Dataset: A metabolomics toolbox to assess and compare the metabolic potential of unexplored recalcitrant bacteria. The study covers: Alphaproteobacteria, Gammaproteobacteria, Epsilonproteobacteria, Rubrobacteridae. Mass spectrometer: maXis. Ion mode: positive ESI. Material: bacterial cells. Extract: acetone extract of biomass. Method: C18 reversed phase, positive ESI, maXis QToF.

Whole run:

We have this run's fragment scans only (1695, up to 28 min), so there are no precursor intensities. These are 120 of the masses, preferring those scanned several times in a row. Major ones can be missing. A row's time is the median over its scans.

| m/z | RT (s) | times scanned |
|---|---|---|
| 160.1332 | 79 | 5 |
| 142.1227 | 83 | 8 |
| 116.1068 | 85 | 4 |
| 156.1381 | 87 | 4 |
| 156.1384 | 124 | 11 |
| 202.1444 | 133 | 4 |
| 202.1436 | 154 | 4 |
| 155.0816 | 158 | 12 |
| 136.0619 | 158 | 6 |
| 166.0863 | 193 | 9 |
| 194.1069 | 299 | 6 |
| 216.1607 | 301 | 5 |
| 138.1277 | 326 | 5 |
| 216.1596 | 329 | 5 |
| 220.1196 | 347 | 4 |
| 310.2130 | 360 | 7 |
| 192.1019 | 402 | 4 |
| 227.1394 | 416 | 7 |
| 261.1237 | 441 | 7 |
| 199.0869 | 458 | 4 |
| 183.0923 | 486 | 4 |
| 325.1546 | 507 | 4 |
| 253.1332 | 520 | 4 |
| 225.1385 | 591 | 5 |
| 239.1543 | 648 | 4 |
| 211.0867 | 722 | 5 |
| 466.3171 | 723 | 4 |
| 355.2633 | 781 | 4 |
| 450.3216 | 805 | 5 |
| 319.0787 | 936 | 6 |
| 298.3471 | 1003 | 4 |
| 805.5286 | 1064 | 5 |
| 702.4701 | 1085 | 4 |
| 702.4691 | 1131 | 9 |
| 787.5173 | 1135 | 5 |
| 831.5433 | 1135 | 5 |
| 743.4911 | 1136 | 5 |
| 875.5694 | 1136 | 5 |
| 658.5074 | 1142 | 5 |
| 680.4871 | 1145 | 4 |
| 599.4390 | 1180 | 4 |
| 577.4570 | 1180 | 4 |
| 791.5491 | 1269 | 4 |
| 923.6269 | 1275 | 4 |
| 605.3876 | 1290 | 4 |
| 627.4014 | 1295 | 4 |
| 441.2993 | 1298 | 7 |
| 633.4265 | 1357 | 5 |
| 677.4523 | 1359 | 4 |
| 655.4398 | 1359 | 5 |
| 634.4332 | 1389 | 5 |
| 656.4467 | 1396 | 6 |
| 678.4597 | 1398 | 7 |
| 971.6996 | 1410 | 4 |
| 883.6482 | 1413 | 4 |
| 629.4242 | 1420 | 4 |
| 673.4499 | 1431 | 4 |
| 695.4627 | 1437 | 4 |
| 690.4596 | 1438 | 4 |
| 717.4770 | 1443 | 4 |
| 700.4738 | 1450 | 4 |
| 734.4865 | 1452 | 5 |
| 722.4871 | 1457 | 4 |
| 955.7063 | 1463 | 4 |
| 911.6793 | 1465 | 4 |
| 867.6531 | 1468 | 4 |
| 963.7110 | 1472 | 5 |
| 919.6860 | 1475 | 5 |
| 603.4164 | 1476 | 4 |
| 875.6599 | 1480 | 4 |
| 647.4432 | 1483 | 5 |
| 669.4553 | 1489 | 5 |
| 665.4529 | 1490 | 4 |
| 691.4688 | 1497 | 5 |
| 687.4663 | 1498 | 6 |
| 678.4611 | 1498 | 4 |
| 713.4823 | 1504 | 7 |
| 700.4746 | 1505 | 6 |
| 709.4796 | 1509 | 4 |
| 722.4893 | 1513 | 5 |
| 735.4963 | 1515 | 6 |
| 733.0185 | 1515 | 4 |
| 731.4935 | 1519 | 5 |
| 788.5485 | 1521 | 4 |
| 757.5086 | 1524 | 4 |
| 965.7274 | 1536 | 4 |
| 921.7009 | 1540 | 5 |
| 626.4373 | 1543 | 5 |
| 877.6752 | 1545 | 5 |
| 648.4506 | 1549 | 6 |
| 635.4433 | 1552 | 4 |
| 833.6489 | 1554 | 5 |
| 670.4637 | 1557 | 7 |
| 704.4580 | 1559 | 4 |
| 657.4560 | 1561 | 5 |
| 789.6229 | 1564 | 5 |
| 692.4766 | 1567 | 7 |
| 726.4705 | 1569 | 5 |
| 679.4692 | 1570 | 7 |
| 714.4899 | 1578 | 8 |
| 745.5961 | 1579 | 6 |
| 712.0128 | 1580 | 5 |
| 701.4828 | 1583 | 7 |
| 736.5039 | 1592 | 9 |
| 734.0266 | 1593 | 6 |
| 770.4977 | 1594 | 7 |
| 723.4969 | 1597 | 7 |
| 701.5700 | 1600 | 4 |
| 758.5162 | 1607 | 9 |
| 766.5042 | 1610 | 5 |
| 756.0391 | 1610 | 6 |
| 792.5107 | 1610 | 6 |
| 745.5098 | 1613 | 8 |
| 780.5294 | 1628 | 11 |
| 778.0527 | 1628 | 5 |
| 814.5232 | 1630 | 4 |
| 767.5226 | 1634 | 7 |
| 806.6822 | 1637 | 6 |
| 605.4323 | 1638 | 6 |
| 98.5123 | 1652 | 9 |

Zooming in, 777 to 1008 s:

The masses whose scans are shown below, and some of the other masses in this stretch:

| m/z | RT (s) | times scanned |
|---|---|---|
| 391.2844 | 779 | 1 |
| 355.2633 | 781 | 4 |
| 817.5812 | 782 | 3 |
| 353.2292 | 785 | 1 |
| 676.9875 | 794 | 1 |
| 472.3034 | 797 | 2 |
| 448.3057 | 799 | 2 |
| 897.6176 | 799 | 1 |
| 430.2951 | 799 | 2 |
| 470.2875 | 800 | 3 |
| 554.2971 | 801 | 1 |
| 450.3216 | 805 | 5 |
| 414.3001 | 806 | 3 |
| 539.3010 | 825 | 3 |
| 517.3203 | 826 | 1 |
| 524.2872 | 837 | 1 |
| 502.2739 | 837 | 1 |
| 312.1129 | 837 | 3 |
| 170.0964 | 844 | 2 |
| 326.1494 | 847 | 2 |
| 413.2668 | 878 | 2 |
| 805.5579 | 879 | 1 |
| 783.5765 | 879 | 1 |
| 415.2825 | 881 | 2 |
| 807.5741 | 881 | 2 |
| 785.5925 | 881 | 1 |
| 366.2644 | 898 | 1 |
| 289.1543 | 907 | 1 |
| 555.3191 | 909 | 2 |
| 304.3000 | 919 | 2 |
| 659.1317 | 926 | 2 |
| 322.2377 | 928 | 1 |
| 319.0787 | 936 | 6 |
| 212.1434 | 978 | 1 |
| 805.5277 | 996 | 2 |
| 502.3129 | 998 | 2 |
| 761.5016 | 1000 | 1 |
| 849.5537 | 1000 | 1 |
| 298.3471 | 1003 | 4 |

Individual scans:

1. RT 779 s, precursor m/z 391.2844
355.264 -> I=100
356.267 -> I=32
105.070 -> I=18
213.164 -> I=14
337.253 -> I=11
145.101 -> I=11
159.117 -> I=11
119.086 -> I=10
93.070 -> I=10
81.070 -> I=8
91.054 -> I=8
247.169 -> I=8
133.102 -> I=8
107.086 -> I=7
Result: [M+H-H2O]+ of C24H40O5; probably cholic acid, CC(CCC(=O)O)C1CCC2C3C(O)CC4CC(O)CCC4(C)C3CC(O)C12C or a near isomer. Class: Steroids and steroid derivatives.
Ranked candidates:
- cholic acid, CC(CCC(=O)O)C1CCC2C3C(O)CC4CC(O)CCC4(C)C3CC(O)C12C as [M+H-H2O]+ 0.35
- CC(CCC(=O)O)C1CCC2C3CCC4CC(O)CCC4(C)C34OC4CC12C as [M+H]+ 0.04
- 3beta-Hydroxy-11-oxo-5beta-cholan-24-oic Acid, CC(CCC(=O)O)C1CCC2C3CCC4CC(O)CCC4(C)C3C(=O)CC12C as [M+H]+ 0.04
- CC(CCC(=O)O)C1CCC2C3C(O)CC4CC(O)CCC4(C)C3C(O)CC12C as [M+H-H2O]+ 0.04
- 3alpha,12alpha,15alpha-Trihydroxy-5beta-cholan-24-oic Acid, CC(CCC(=O)O)C1CC(O)C2C3CCC4CC(O)CCC4(C)C3CC(O)C12C as [M+H-H2O]+ 0.04
- not listed 0.49
Peak formulas, by exact mass:
- m/z 355.264 C24H35O2+ (2 H2O lost)
- m/z 337.253 C24H33O+ (3 H2O lost)
- m/z 247.169 C16H23O2+
- m/z 213.164 C16H21+
- m/z 159.117 C12H15+
- m/z 145.101 C11H13+
- m/z 133.102 C10H13+
- m/z 119.086 C9H11+
- m/z 107.086 C8H11+
- m/z 105.070 C8H9+
- m/z 93.070 C7H9+
- m/z 91.054 C7H7+
- m/z 81.070 C6H9+

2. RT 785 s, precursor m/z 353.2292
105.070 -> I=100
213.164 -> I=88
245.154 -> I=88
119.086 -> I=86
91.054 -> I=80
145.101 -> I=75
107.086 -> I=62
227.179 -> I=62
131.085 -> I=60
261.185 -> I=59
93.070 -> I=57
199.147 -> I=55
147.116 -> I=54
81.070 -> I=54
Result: Fragments with one fitting formula: 147.116 C11H15+, 145.101 C11H13+, 131.085 C10H11+, 119.086 C9H11+, 107.086 C8H11+, 105.070 C8H9+, 93.070 C7H9+, 91.054 C7H7+, 81.070 C6H9+. Commonly read as 91.054 (benzyl or tropylium), though other structures fit.

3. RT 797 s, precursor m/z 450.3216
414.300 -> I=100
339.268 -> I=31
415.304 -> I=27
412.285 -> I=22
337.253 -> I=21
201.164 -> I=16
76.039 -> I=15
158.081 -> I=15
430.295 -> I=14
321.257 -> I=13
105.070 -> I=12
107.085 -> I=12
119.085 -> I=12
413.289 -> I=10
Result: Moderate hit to Glycoursodeoxycholic acid, CC(CCC(=O)NCC(=O)O)C1CCC2C3C(O)CC4CC(O)CCC4(C)C3CCC12C; C26H43NO5 as [M+H]+. The formula is firmer than the structure. Alternative with the same formula: glycodeoxycholic acid (CC(CCC(=O)NCC(=O)O)C1CCC2C3CCC4CC(O)CCC4(C)C3CC(O)C12C). Belongs to Steroids and steroid derivatives.
Peak formulas, by exact mass:
- m/z 414.300 C26H40NO3+ (2 H2O lost)
- m/z 339.268 C24H35O+
- m/z 321.257 C24H33+
- m/z 201.164 C15H21+
- m/z 158.081 C7H12NO3+
- m/z 119.085 C9H11+
- m/z 107.085 C8H11+
- m/z 105.070 C8H9+
- m/z 76.039 C2H6NO2+

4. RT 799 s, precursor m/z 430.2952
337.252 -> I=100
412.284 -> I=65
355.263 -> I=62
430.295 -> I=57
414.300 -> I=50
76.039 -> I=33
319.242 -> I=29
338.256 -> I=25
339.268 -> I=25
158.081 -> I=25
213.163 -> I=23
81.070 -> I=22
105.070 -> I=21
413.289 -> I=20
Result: Ion formula C26H40NO4+; adduct and structure open. Class: Steroids and steroid derivatives.
Peak formulas, by exact mass:
- m/z 430.295 precursor
- m/z 412.284 C26H38NO3+ (H2O lost)
- m/z 355.263 C24H35O2+ (C2H5NO2 lost)
- m/z 339.268 C24H35O+ (C2H5NO3 lost)
- m/z 337.252 C24H33O+ (C2H7NO3 lost)
- m/z 319.242 C24H31+
- m/z 213.163 C16H21+
- m/z 158.081 C7H12NO3+
- m/z 105.070 C8H9+
- m/z 81.070 C6H9+
- m/z 76.039 C2H6NO2+

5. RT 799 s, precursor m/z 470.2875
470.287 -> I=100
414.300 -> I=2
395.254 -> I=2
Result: Ion formula C26H41NNaO5+; adduct and structure open. Another ion of the same compound would help confirm this.
Peak formulas, by exact mass:
- m/z 470.287 precursor
- m/z 395.254 C24H36NaO3+ (C2H5NO2 lost)

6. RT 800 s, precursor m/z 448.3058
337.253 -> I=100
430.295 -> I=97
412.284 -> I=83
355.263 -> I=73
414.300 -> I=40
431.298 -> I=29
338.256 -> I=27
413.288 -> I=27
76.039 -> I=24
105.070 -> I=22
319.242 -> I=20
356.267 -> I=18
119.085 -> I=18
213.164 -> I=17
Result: Ion formula C26H42NO5+; adduct and structure open. Class: Steroids and steroid derivatives.
Peak formulas, by exact mass:
- m/z 430.295 C26H40NO4+ (H2O lost)
- m/z 412.284 C26H38NO3+ (2 H2O lost)
- m/z 355.263 C24H35O2+ (C2H7NO3 lost)
- m/z 337.253 C24H33O+
- m/z 319.242 C24H31+
- m/z 213.164 C16H21+
- m/z 119.085 C9H11+
- m/z 105.070 C8H9+
- m/z 76.039 C2H6NO2+

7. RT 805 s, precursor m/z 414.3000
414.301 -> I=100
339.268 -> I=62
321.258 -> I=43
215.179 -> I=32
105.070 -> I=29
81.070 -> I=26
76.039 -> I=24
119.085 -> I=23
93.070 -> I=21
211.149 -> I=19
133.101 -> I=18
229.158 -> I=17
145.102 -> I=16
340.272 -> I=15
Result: Elutes with scan 3, and the two masses fit one molecule, C26H43NO5, as [M+H]+ there and [M+H-2H2O]+ here. So this ion is probably C26H40NO3+.
Peak formulas, by exact mass:
- m/z 414.301 precursor
- m/z 339.268 C24H35O+ (C2H5NO2 lost)
- m/z 321.258 C24H33+ (C2H7NO3 lost)
- m/z 229.158 C16H21O+
- m/z 215.179 C16H23+
- m/z 211.149 C16H19+
- m/z 145.102 C11H13+
- m/z 133.101 C10H13+
- m/z 119.085 C9H11+
- m/z 105.070 C8H9+
- m/z 93.070 C7H9+
- m/z 81.070 C6H9+
- m/z 76.039 C2H6NO2+

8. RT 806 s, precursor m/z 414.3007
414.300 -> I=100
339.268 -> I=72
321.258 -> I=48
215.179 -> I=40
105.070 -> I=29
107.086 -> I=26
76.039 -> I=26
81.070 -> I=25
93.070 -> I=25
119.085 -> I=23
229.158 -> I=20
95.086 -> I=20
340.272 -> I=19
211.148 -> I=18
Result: Comes out with scan 3, and together they fit one molecule, C26H43NO5, as [M+H]+ there and [M+H-2H2O]+ here. That would make the ion C26H40NO3+.
Peak formulas, by exact mass:
- m/z 414.300 precursor
- m/z 339.268 C24H35O+ (C2H5NO2 lost)
- m/z 321.258 C24H33+ (C2H7NO3 lost)
- m/z 229.158 C16H21O+
- m/z 215.179 C16H23+
- m/z 211.148 C16H19+
- m/z 119.085 C9H11+
- m/z 107.086 C8H11+
- m/z 105.070 C8H9+
- m/z 95.086 C7H11+
- m/z 93.070 C7H9+
- m/z 81.070 C6H9+
- m/z 76.039 C2H6NO2+

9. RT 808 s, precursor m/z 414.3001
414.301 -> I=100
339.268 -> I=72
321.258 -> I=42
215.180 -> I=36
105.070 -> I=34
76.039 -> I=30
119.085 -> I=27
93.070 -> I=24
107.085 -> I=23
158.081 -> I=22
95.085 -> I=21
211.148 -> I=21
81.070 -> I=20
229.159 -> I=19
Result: Elutes with scan 3, and together they fit one molecule, C26H43NO5, as [M+H]+ there and [M+H-2H2O]+ here. That would make the ion C26H40NO3+.
Peak formulas, by exact mass:
- m/z 414.301 precursor
- m/z 339.268 C24H35O+ (C2H5NO2 lost)
- m/z 321.258 C24H33+ (C2H7NO3 lost)
- m/z 229.159 C16H21O+
- m/z 215.180 C16H23+
- m/z 211.148 C16H19+
- m/z 158.081 C7H12NO3+
- m/z 119.085 C9H11+
- m/z 107.085 C8H11+
- m/z 105.070 C8H9+
- m/z 95.085 C7H11+
- m/z 93.070 C7H9+
- m/z 81.070 C6H9+
- m/z 76.039 C2H6NO2+

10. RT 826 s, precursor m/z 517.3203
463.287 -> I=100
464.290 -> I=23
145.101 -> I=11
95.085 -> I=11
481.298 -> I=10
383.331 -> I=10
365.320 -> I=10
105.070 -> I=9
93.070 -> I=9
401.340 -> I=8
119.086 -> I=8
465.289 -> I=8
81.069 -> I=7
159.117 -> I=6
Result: Likely formula C27H48O7S ([M+H]+, ion C27H49O7S+). Class: Steroids and steroid derivatives.
Ranked candidates for C27H48O7S [M+H]+:
- CC(CCCC(C)C1CCC2C3C(O)CC4CC(O)CCC4(C)C3CC(O)C12C)COS(=O)(=O)O (in silico) 0.13
- not listed 0.87
Peak formulas, by exact mass:
- m/z 481.298 C27H45O5S+ (2 H2O lost)
- m/z 463.287 C27H43O4S+ (3 H2O lost)
- m/z 159.117 C12H15+
- m/z 145.101 C11H13+
- m/z 119.086 C9H11+
- m/z 105.070 C8H9+
- m/z 95.085 C7H11+
- m/z 93.070 C7H9+
- m/z 81.069 C6H9+

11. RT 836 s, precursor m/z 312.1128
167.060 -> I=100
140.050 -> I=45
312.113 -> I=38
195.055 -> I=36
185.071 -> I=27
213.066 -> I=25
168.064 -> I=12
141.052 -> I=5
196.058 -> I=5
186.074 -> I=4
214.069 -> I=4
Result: Likely formula C20H13N3O ([M+H]+, ion C20H14N3O+).
Ranked candidates for C20H13N3O [M+H]+:
- (1H-Indol-3-yl)(9H-pyrido[3,4-b]indol-1-yl)methanone, O=C(c1c[nH]c2ccccc12)c1nccc2c1[nH]c1ccccc12 0.50
- Marinoquinoline F, O=C(c1c[nH]c2ccccc12)c1nc2ccccc2c2cc[nH]c12 0.12
- not listed 0.38
Peak formulas, by exact mass:
- m/z 312.113 precursor
- m/z 195.055 C12H7N2O+
- m/z 185.071 C11H9N2O+
- m/z 167.060 C11H7N2+
- m/z 140.050 C10H6N+

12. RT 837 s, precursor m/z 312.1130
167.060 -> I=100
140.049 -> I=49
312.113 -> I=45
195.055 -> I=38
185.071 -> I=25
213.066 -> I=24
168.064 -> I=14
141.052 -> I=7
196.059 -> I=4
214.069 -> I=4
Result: Likely formula C20H13N3O ([M+H]+, ion C20H14N3O+).
Ranked candidates for C20H13N3O [M+H]+:
- (1H-Indol-3-yl)(9H-pyrido[3,4-b]indol-1-yl)methanone, O=C(c1c[nH]c2ccccc12)c1nccc2c1[nH]c1ccccc12 0.50
- Marinoquinoline F, O=C(c1c[nH]c2ccccc12)c1nc2ccccc2c2cc[nH]c12 0.12
- not listed 0.38
Peak formulas, by exact mass:
- m/z 312.113 precursor
- m/z 195.055 C12H7N2O+
- m/z 185.071 C11H9N2O+
- m/z 167.060 C11H7N2+
- m/z 140.049 C10H6N+

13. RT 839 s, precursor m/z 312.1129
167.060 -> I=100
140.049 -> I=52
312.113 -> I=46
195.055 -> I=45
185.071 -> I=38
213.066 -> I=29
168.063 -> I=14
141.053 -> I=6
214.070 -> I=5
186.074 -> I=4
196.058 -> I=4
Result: Likely formula C20H13N3O ([M+H]+, ion C20H14N3O+).
Ranked candidates for C20H13N3O [M+H]+:
- (1H-Indol-3-yl)(9H-pyrido[3,4-b]indol-1-yl)methanone, O=C(c1c[nH]c2ccccc12)c1nccc2c1[nH]c1ccccc12 0.50
- Marinoquinoline F, O=C(c1c[nH]c2ccccc12)c1nc2ccccc2c2cc[nH]c12 0.12
- not listed 0.38
Peak formulas, by exact mass:
- m/z 312.113 precursor
- m/z 195.055 C12H7N2O+
- m/z 185.071 C11H9N2O+
- m/z 167.060 C11H7N2+
- m/z 140.049 C10H6N+

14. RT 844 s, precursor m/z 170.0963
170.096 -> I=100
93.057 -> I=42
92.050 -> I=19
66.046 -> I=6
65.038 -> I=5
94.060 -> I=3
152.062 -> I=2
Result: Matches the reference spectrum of Diphenylamine. Formula C12H11N, ion [M+H]+, structure c1ccc(Nc2ccccc2)cc1. (Benzene and substituted derivatives).
Peak formulas, by exact mass:
- m/z 170.096 precursor
- m/z 93.057 C6H7N+•
- m/z 92.050 C6H6N+ from *Nc1ccccc1
- m/z 65.038 C5H5+

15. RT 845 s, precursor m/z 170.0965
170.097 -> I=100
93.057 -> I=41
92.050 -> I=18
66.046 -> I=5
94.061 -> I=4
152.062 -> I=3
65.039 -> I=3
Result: Diphenylamine, C12H11N, [M+H]+, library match (level 2). SMILES c1cccc(Nc2ccccc2)c1. (Benzenoids > Benzene and substituted derivatives).
Peak formulas, by exact mass:
- m/z 170.097 precursor
- m/z 93.057 C6H7N+•
- m/z 92.050 C6H6N+ from *Nc1ccccc1
- m/z 65.039 C5H5+

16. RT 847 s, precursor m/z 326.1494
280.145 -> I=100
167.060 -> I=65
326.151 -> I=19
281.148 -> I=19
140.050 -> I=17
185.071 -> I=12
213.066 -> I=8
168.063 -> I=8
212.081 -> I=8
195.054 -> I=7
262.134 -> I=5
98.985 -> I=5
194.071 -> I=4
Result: Likely formula C18H19N3O3 ([M+H]+, ion C18H20N3O3+).
Ranked candidates for C18H19N3O3 [M+H]+:
- CCC(C)C(NC(=O)c1cc2c(cn1)[nH]c1ccccc12)C(=O)O 0.12
- CCC(C)C(NC(=O)c1nccc2c1[nH]c1ccccc12)C(=O)O (in silico) 0.09
- CC(C)CC(NC(=O)c1cc2c(cn1)[nH]c1ccccc12)C(=O)O 0.05
- not listed 0.74
Peak formulas, by exact mass:
- m/z 326.151 precursor
- m/z 280.145 C17H18N3O+ (CH2O2 lost)
- m/z 262.134 C17H16N3+ (CH2O2 + H2O lost)
- m/z 213.066 C12H9N2O2+
- m/z 212.081 C12H10N3O+
- m/z 195.054 C12H7N2O+
- m/z 185.071 C11H9N2O+
- m/z 167.060 C11H7N2+
- m/z 140.050 C10H6N+

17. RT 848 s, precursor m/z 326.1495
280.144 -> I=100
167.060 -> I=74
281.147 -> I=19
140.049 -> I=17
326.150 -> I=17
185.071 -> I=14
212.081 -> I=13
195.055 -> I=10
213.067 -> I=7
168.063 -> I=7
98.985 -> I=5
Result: Likely formula C18H19N3O3 ([M+H]+, ion C18H20N3O3+).
Ranked candidates for C18H19N3O3 [M+H]+:
- CCC(C)C(NC(=O)c1cc2c(cn1)[nH]c1ccccc12)C(=O)O 0.12
- CCC(C)C(NC(=O)c1nccc2c1[nH]c1ccccc12)C(=O)O (in silico) 0.09
- CC(C)CC(NC(=O)c1cc2c(cn1)[nH]c1ccccc12)C(=O)O 0.05
- not listed 0.74
Peak formulas, by exact mass:
- m/z 326.150 precursor
- m/z 280.144 C17H18N3O+ (CH2O2 lost)
- m/z 213.067 C12H9N2O2+
- m/z 212.081 C12H10N3O+
- m/z 195.055 C12H7N2O+
- m/z 185.071 C11H9N2O+
- m/z 167.060 C11H7N2+
- m/z 140.049 C10H6N+

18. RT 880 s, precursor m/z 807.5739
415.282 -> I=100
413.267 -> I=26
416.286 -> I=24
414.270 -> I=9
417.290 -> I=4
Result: Ion formula C48H80NaO8+; adduct and structure open. Class: Steroids and steroid derivatives.

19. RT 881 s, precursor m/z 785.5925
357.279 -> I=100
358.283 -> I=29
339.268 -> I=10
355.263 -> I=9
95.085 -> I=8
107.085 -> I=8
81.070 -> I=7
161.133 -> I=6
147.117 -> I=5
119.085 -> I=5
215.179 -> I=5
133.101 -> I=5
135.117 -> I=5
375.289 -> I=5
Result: Ion formula C48H81O8+; adduct and structure open. Class: Steroids and steroid derivatives.
Peak formulas, by exact mass:
- m/z 375.289 C24H39O3+
- m/z 357.279 C24H37O2+
- m/z 355.263 C24H35O2+
- m/z 339.268 C24H35O+
- m/z 215.179 C16H23+
- m/z 161.133 C12H17+
- m/z 147.117 C11H15+
- m/z 135.117 C10H15+
- m/z 133.101 C10H13+
- m/z 119.085 C9H11+
- m/z 107.085 C8H11+
- m/z 95.085 C7H11+
- m/z 81.070 C6H9+

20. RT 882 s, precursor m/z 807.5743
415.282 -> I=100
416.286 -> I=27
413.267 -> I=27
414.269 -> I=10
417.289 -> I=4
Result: Ion formula C48H80NaO8+; adduct and structure open. Class: Steroids and steroid derivatives.

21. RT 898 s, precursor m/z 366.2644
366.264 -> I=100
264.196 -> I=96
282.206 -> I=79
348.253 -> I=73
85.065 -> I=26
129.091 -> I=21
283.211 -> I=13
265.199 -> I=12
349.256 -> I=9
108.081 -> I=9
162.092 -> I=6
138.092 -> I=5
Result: Likely formula C21H35NO4 ([M+H]+, ion C21H36NO4+).
Peak formulas, by exact mass:
- m/z 366.264 precursor
- m/z 348.253 C21H34NO3+ (H2O lost)
- m/z 282.206 C16H28NO3+ (C5H8O lost)
- m/z 264.196 C16H26NO2+
- m/z 162.092 C10H12NO+
- m/z 138.092 C8H12NO+
- m/z 129.091 C7H13O2+
- m/z 108.081 C7H10N+
- m/z 85.065 C5H9O+

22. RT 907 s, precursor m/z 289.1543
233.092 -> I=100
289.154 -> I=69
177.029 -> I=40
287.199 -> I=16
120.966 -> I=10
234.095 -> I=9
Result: Likely formula C12H27O4P ([M+Na]+, ion C12H27NaO4P+). Class: Organic phosphoric acids and derivatives.
Ranked candidates for C12H27O4P [M+Na]+:
- Triisobutyl phosphate, CC(C)COP(=O)(OCC(C)C)OCC(C)C 0.27
- Tributyl phosphate, CCCCOP(=O)(OCCCC)OCCCC 0.06
- not listed 0.67
Peak formulas, by exact mass:
- m/z 289.154 precursor
- m/z 233.092 C8H19NaO4P+ (C4H8 lost)
- m/z 177.029 C4H11NaO4P+

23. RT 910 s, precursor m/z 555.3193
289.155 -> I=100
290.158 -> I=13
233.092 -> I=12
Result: Appears at about the same time as scan 22, and together they fit one molecule, C12H27O4P, as [M+Na]+ there and [2M+Na]+ here. That would make the ion C24H54NaO8P2+.
Peak formulas, by exact mass:
- m/z 289.155 C12H27NaO4P+
- m/z 233.092 C8H19NaO4P+

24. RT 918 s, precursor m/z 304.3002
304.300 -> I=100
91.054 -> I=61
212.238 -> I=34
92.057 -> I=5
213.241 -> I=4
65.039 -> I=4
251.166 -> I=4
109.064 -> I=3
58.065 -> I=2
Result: [M]+ of C21H38N: Benzododecinium, CCCCCCCCCCCC[N+](C)(C)Cc1ccccc1, or an isomer much like it. Class: Benzene and substituted derivatives.
Peak formulas, by exact mass:
- m/z 304.300 precursor
- m/z 212.238 C14H30N+ (C7H8 lost)
- m/z 91.054 C7H7+
- m/z 65.039 C5H5+

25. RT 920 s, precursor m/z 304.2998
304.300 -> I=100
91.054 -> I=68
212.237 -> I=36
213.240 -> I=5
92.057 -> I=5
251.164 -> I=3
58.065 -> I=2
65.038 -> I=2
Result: [M]+ of C21H38N: Benzododecinium, CCCCCCCCCCCC[N+](C)(C)Cc1ccccc1, or an isomer much like it. Class: Benzene and substituted derivatives.
Peak formulas, by exact mass:
- m/z 304.300 precursor
- m/z 212.237 C14H30N+ (C7H8 lost)
- m/z 91.054 C7H7+

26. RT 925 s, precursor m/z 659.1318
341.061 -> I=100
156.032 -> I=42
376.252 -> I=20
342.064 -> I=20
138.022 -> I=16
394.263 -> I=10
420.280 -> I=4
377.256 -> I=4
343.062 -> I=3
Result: Likely formula C20H14O2S ([2M+Na]+, ion C40H28NaO4S2+). Another ion of the same compound would help confirm this.

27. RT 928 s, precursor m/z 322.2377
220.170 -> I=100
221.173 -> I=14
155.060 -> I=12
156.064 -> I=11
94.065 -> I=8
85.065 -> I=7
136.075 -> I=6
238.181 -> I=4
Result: Ion formula C19H32NO3+; adduct and structure open.
Peak formulas, by exact mass:
- m/z 238.181 C14H24NO2+ (C5H8O lost)
- m/z 220.170 C14H22NO+
- m/z 136.075 C8H10NO+
- m/z 94.065 C6H8N+
- m/z 85.065 C5H9O+

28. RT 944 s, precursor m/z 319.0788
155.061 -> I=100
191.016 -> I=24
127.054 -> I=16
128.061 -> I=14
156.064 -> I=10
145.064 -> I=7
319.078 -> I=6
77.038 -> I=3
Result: Tentative composition C20H15O2S+. Some main peaks are unassigned, so the spectrum may be mixed.

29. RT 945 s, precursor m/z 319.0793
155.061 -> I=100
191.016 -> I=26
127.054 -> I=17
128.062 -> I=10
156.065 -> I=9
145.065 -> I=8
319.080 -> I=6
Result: Tentative composition C20H15O2S+. Some main peaks are unassigned, so the spectrum may be mixed.

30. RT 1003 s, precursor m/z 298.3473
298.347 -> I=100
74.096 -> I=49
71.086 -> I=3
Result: Ion formula C20H44N+; adduct and structure open. Class: Organonitrogen compounds.
Peak formulas, by exact mass:
- m/z 298.347 precursor
- m/z 74.096 C4H12N+
- m/z 71.086 C5H11+

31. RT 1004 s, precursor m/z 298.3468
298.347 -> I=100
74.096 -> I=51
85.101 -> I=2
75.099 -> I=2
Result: Ion formula C20H44N+; adduct and structure open. Class: Organonitrogen compounds.
Peak formulas, by exact mass:
- m/z 298.347 precursor
- m/z 74.096 C4H12N+

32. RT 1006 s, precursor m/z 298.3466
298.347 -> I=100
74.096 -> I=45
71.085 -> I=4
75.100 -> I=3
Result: Ion formula C20H44N+; adduct and structure open. Class: Organonitrogen compounds.
Peak formulas, by exact mass:
- m/z 298.347 precursor
- m/z 74.096 C4H12N+
- m/z 71.085 C5H11+

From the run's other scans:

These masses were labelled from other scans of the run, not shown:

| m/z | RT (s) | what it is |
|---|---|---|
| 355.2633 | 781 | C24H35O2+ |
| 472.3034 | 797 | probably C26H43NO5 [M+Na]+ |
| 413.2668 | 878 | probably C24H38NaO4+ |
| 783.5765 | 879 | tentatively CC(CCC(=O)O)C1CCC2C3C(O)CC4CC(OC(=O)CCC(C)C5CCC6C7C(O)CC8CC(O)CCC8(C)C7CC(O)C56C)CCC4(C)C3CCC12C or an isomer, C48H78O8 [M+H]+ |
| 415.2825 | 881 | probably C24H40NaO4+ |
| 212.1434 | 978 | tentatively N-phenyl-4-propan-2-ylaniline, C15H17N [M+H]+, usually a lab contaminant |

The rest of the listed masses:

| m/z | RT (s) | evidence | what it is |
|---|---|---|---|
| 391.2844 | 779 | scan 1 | likely cholic acid or an isomer, C24H40O5 [M+H-H2O]+ |
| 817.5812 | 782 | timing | probably [2M+H]+ of the molecule that gives 391.2844 (likely cholic acid or an isomer) |
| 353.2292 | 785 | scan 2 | no label |
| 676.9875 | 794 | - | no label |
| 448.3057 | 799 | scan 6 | C26H42NO5+ |
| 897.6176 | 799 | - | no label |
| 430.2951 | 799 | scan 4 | C26H40NO4+ |
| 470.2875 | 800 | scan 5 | probably C26H41NNaO5+ |
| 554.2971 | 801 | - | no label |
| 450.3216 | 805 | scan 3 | tentatively Glycoursodeoxycholic acid or an isomer, C26H43NO5 [M+H]+ |
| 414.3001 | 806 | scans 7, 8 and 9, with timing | probably [M+H-2H2O]+ of the molecule that gives 450.3216 (tentatively Glycoursodeoxycholic acid or an isomer) |
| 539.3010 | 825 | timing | probably [M+Na]+ of the molecule that gives 517.3203 (C27H48O7S) |
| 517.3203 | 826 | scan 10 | probably C27H48O7S [M+H]+ |
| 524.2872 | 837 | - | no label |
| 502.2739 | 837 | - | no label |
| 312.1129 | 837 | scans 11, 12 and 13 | probably C20H13N3O [M+H]+ |
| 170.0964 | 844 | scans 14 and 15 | putatively Diphenylamine, C12H11N [M+H]+ |
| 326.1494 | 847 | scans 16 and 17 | probably C18H19N3O3 [M+H]+ |
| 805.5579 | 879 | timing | probably [M+Na]+ of the molecule that gives 783.5765 (C48H78O8) |
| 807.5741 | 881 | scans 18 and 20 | C48H80NaO8+ |
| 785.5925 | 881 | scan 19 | C48H81O8+ |
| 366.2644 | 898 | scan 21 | probably C21H35NO4 [M+H]+ |
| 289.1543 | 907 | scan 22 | probably C12H27O4P [M+Na]+ |
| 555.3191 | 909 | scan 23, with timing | probably [2M+Na]+ of the molecule that gives 289.1543 (C12H27O4P) |
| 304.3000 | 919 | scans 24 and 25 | Benzododecinium or an isomer, C21H38N [M]+, usually a lab contaminant |
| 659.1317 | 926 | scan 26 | probably C20H14O2S [2M+Na]+ |
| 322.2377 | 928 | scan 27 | C19H32NO3+ |
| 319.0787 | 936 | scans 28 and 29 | tentatively C20H15O2S+ (the spectrum may be mixed) |
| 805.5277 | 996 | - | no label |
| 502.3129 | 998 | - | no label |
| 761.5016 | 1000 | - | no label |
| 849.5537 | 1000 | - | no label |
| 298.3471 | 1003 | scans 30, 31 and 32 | C20H44N+ |

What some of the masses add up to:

- At 779 s, 2 masses probably come from one molecule, likely cholic acid or an isomer (C24H40O5): 391.2844 [M+H-H2O]+ and 817.5812 [2M+H]+.
- At 805 s, 2 masses probably come from one molecule, tentatively Glycoursodeoxycholic acid or an isomer (C26H43NO5): 450.3216 [M+H]+ and 414.3001 [M+H-2H2O]+.
- At 826 s, 2 masses probably come from one molecule, C27H48O7S: 517.3203 [M+H]+ and 539.3010 [M+Na]+.
- At 879 s, 2 masses probably come from one molecule, tentatively CC(CCC(=O)O)C1CCC2C3C(O)CC4CC(OC(=O)CCC(C)C5CCC6C7C(O)CC8CC(O)CCC8(C)C7CC(O)C56C)CCC4(C)C3CCC12C or an isomer (C48H78O8): 783.5765 [M+H]+ and 805.5579 [M+Na]+.
- At 907 s, 2 masses probably come from one molecule, C12H27O4P: 289.1543 [M+Na]+ and 555.3191 [2M+Na]+.